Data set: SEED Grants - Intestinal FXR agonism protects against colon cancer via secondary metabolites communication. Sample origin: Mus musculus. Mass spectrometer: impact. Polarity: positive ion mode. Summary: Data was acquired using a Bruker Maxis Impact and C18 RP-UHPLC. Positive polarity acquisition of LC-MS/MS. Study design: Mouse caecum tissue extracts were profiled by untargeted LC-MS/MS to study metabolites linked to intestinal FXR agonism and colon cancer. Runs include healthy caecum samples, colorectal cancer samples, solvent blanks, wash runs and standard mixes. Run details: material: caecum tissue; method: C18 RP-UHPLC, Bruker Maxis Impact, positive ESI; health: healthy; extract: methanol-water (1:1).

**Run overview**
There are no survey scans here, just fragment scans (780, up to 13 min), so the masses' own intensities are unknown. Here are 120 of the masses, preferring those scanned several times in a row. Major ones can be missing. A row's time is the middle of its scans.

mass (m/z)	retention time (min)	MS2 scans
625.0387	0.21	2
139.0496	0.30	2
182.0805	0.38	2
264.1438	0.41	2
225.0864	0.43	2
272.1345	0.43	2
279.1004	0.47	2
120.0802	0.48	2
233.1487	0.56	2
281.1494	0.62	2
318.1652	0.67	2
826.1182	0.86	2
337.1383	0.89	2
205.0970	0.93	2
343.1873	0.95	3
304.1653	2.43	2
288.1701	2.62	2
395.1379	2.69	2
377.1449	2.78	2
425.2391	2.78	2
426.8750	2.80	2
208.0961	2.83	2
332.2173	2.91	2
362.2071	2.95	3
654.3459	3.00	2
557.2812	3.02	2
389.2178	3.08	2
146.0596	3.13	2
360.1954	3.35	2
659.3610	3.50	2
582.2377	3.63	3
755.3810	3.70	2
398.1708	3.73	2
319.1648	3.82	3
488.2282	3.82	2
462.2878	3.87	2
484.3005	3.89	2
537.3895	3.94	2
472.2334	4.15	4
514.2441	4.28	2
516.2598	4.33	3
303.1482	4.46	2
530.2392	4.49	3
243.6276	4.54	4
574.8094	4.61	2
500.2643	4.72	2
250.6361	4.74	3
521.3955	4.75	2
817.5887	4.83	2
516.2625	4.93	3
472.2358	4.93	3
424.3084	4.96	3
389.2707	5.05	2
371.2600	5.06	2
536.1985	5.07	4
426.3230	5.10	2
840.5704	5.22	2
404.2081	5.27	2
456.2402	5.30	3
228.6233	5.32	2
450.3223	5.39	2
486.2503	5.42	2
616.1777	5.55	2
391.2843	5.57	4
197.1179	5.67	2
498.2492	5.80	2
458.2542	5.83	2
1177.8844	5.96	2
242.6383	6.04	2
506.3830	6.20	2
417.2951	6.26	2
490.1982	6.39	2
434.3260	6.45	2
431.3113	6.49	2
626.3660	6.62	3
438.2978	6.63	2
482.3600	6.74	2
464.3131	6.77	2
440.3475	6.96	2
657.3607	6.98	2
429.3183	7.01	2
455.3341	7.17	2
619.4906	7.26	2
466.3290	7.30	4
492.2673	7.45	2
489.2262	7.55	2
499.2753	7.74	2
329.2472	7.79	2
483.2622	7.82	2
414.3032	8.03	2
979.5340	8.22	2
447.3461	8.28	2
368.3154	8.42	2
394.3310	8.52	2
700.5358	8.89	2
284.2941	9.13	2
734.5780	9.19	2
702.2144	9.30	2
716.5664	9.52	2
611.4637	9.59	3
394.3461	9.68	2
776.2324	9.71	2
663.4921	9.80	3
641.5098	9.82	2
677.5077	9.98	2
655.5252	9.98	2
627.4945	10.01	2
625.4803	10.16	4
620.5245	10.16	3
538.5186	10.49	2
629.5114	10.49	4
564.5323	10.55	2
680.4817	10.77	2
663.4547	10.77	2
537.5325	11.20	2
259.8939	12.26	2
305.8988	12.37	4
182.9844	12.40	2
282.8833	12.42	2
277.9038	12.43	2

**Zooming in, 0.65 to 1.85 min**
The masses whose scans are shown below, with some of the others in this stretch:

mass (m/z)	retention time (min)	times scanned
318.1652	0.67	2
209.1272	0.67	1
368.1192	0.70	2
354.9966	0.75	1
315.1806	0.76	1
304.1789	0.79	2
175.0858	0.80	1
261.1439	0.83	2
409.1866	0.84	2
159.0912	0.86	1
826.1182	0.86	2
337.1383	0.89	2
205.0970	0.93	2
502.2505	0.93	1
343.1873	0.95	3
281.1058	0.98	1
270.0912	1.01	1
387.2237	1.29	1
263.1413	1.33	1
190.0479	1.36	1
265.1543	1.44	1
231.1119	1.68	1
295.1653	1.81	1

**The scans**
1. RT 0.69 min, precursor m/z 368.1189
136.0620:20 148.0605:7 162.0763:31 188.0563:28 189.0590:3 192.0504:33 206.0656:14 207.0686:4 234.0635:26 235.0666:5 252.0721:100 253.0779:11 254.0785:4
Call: Assigned ions: 252.0721 C9H10N5O4+, 188.0563 C8H6N5O+, 136.0620 C5H6N5+. C14H18N5O7+; most likely C14H17N5O7 as [M+H]+. No structure assigned. Confidence 0.98. Class: Purine nucleosides.
Structure candidates for C14H17N5O7 [M+H]+, most likely first:
O=C(O)CC(Nc1ncnc2c1ncn2C1CC(O)C(CO)O1)C(=O)O (in silico): 22%
other: 78%

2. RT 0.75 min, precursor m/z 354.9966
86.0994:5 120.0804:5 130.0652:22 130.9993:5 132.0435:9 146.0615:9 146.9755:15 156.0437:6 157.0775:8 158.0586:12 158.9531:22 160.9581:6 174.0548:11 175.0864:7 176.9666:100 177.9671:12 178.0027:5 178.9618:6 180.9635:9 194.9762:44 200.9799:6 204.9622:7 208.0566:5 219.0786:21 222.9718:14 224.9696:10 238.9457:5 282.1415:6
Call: Formula candidates: C14H12ClN2O3S2+ 0.11. By mass alone: 130.0652 C9H8N+, 120.0804 C8H10N+. Commonly read as 130.0652 (indole methylene), though other structures fit.

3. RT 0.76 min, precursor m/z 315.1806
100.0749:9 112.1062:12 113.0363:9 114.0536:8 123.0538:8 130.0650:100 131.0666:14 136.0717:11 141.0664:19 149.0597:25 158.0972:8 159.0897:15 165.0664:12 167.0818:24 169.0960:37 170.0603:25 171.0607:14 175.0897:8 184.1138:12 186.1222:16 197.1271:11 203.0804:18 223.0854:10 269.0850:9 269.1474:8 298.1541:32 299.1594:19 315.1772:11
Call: Assigned product ions: 298.1541 C17H20N3O2+, 169.0960 C8H13N2O2+, 130.0650 C9H8N+. Best ion formula, uncertain: C17H23N4O2+. Confidence 0.52.

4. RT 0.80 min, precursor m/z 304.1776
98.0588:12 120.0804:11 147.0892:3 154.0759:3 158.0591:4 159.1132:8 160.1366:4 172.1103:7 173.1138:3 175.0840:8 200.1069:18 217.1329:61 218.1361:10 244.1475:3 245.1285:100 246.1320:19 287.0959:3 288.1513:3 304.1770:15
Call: Fragment formulas: 245.1285 C14H17N2O2+, 217.1329 C13H17N2O+, 200.1069 C13H14NO+, 98.0588 C5H8NO+. Likely N=C(N)NCCCC1NC(=O)C(Cc2ccccc2)NC1=O or a close isomer (C15H21N5O2, [M+H]+). Confidence 0.73. Class: Carboxylic acids and derivatives.

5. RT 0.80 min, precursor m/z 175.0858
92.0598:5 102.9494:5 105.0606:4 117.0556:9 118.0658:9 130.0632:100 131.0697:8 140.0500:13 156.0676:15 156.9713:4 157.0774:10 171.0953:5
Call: The ion is C10H11N2O+. A better scan would help confirm this. Some main peaks are unassigned, so the spectrum may be mixed.

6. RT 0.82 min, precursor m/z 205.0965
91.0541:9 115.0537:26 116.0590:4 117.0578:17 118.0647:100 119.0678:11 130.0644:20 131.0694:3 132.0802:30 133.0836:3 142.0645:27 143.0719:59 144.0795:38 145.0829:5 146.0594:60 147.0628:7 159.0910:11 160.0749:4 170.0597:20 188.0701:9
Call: Assigned product ions: 146.0594 C9H8NO+, 144.0795 C10H10N+, 118.0647 C8H8N+. Level 2: Tryptophan | C11H12N2O2 | [M+H]+ | NC(Cc1c[nH]c2ccccc12)C(=O)O. Compound class: Indoles and derivatives.

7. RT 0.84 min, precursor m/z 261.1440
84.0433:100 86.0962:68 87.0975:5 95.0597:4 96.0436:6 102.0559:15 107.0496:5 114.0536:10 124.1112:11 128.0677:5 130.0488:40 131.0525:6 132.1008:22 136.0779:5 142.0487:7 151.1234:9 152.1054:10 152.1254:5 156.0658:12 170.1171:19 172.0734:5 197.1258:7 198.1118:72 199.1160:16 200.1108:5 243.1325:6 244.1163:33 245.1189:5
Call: Characteristic ions: 86.0962 leucine/isoleucine immonium. Formula C11H20N2O5, ion [M+H]+. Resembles gamma-Glutamylleucine (CC(C)CC(NC(=O)CCC(N)C(=O)O)C(=O)O) but not peak for peak; possibly an isomer. (Carboxylic acids and derivatives)

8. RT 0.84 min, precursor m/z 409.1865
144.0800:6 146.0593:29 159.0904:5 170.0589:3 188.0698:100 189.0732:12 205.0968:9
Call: Peaks explained: 205.0968 C11H13N2O2+, 188.0698 C11H10NO2+, 159.0904 C10H11N2+, 146.0593 C9H8NO+, 144.0800 C10H10N+. The ion is C22H25N4O4+. Confidence 0.99. Class: Indoles and derivatives.

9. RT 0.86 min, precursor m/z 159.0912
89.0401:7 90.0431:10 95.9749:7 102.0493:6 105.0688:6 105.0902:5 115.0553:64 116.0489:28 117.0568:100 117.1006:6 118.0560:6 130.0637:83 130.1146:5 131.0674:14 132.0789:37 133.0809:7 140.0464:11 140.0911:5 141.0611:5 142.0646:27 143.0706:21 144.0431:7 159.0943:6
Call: C10H11N2+; most likely C10H10N2 as [M+H]+. No structure assigned. Confidence 0.88. Class: Indoles and derivatives. A better scan would help confirm this.
Structure candidates for C10H10N2 [M+H]+, most likely first:
1,2,3,4-tetrahydropyrrolo[2,3-b]indole, c1ccc2c3c([nH]c2c1)NCC3: 35%
3-(aziridin-2-yl)-1H-indole, c1ccc2c(C3CN3)c[nH]c2c1: 13%
2-(1H-indol-3-yl)ethanimine, N=CCc1c[nH]c2ccccc12: 7%
other: 45%

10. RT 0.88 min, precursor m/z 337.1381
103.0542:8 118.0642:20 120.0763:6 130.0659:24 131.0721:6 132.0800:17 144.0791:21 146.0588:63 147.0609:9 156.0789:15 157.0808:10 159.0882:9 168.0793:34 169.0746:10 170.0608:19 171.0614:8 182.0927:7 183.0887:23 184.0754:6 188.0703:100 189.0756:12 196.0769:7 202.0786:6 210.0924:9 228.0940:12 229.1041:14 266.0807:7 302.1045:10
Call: Fragment formulas: 188.0703 C11H10NO2+, 146.0588 C9H8NO+. C16H21N2O6+; most likely C16H20N2O6 as [M+H]+. No structure assigned. Confidence 0.96.
Structure candidates for C16H20N2O6 [M+H]+, most likely first:
NC(Cc1cn(C2OCC(O)C(O)C2O)c2ccccc12)C(=O)O: 11%
NC(Cc1cn(C2OC(CO)C(O)C2O)c2ccccc12)C(=O)O (in silico): 9%
O=C(O)C1Cc2c([nH]c3ccccc23)C(C(O)C(O)C(O)CO)N1: 8%
NC(Cc1c(C2OCC(O)C(O)C2O)[nH]c2ccccc12)C(=O)O: 7%
other: 65%

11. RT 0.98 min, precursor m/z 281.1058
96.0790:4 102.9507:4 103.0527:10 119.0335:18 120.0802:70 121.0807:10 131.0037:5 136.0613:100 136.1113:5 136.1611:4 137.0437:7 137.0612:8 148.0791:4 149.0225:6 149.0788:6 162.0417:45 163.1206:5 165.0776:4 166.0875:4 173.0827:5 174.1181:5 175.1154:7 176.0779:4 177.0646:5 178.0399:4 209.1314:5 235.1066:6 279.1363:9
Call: By mass alone: 136.1113 C9H14N+, 120.0802 C8H10N+. Commonly read as 120.0802 (phenylalanine immonium), though other structures fit.

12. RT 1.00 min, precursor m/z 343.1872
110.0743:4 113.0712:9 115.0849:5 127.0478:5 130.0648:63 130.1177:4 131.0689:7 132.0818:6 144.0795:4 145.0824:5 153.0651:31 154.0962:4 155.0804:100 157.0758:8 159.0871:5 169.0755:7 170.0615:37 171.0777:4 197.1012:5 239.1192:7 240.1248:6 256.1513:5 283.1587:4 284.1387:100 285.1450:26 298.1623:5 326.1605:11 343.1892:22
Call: Fragments: 284.1387 C16H18N3O2+, 155.0804 C7H11N2O2+, 153.0651 C7H9N2O2+, 130.0648 C9H8N+. [M+H]+ of C17H22N6O2; a weak lead is NC(N)=NCCCC1NC(=O)C(Cc2c[nH]c3ccccc23)NC1=O or something close to it. Confidence 0.53. Class: Indoles and derivatives.

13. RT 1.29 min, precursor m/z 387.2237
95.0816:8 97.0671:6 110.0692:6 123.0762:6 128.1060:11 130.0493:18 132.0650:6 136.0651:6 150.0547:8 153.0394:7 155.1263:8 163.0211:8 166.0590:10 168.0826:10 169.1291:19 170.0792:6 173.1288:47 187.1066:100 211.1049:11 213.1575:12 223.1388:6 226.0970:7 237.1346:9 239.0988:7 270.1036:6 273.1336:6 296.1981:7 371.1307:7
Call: By mass alone: 132.0650 C5H10NO3+, 130.0493 C5H8NO3+.

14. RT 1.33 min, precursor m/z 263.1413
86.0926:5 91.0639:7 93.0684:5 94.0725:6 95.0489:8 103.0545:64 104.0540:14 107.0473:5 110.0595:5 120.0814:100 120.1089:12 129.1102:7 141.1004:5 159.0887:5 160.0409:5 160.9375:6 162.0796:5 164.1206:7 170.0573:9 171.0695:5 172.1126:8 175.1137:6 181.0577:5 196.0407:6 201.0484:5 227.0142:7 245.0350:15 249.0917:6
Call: By mass alone: 120.0814 C8H10N+, 103.0545 C8H7+. Commonly read as 120.0814 (phenylalanine immonium), though other structures fit.

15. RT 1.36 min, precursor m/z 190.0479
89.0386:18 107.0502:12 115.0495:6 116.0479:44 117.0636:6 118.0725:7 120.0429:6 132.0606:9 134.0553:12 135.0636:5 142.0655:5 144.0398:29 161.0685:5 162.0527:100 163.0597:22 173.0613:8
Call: Mass differences fit CO to 162.0527, C2H2O3 to 116.0479. By mass alone: 115.0495 C4H7N2O2+, 89.0386 C7H5+.

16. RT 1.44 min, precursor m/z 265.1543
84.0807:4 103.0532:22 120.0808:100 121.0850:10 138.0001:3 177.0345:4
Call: Assigned ions: 120.0808 C8H10N+, 103.0532 C8H7+, 84.0807 C5H10N+. [M+H]+ of C14H20N2O3; a weak lead is Phenylalanylvaline, CC(C)C(NC(=O)C(N)Cc1ccccc1)C(=O)O or something close to it. Confidence 0.64.

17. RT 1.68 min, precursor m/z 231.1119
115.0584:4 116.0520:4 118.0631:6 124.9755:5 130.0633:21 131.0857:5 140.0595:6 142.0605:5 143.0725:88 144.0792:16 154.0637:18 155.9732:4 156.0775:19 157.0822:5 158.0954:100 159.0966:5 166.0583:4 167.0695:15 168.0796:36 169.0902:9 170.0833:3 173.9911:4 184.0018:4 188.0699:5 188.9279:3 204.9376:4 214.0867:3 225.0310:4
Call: [M+H]+ of C13H14N2O2; a weak lead is Tetrahydroharman-3-carboxylic acid, CC1NC(C(=O)O)Cc2c1[nH]c1ccccc21 or something close to it. Confidence 0.67. Class: Indoles and derivatives. A better scan would help confirm this.
Structure candidates for C13H14N2O2 [M+H]+, most likely first:
Tetrahydroharman-3-carboxylic acid, CC1NC(C(=O)O)Cc2c1[nH]c1ccccc21: 40%
N-[2-(2-methyl-1H-indol-3-yl)ethyl]-2-oxoacetamide, Cc1[nH]c2ccccc2c1CCNC(=O)C=O: 10%
other: 50%

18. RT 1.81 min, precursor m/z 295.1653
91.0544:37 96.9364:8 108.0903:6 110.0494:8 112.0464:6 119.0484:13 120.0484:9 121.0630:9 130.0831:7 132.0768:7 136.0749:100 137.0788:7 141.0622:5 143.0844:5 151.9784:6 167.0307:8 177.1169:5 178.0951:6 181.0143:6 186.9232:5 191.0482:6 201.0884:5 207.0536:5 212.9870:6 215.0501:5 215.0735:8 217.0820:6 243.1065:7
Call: Assigned ions: 136.0749 C8H10NO+, 91.0544 C7H7+. C15H23N2O4+; most likely C15H22N2O4 as [M+H]+. No structure assigned. Confidence 0.90. Class: Carboxylic acids and derivatives.

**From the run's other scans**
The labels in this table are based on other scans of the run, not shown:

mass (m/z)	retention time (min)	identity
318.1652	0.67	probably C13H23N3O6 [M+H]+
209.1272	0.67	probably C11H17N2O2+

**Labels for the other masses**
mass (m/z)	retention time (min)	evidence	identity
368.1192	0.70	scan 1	probably C14H17N5O7 [M+H]+
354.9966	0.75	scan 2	unassigned
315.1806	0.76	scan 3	tentatively C17H23N4O2+
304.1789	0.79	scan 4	likely N=C(N)NCCCC1NC(=O)C(Cc2ccccc2)NC1=O or an isomer, C15H21N5O2 [M+H]+
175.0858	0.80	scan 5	probably C10H11N2O+ (the spectrum may be mixed)
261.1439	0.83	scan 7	tentatively gamma-Glutamylleucine or an isomer, C11H20N2O5 [M+H]+
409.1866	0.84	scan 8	C22H25N4O4+
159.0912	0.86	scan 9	probably C10H10N2 [M+H]+
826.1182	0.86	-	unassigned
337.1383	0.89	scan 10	probably C16H20N2O6 [M+H]+
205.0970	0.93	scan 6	putatively Tryptophan, C11H12N2O2 [M+H]+
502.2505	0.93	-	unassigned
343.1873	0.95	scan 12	tentatively NC(N)=NCCCC1NC(=O)C(Cc2c[nH]c3ccccc23)NC1=O or an isomer, C17H22N6O2 [M+H]+
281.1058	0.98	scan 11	unassigned
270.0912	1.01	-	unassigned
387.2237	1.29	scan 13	unassigned
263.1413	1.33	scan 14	unassigned
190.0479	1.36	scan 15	unassigned
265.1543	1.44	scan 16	tentatively Phenylalanylvaline or an isomer, C14H20N2O3 [M+H]+
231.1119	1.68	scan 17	tentatively Tetrahydroharman-3-carboxylic acid or an isomer, C13H14N2O2 [M+H]+
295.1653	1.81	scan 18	probably C15H22N2O4 [M+H]+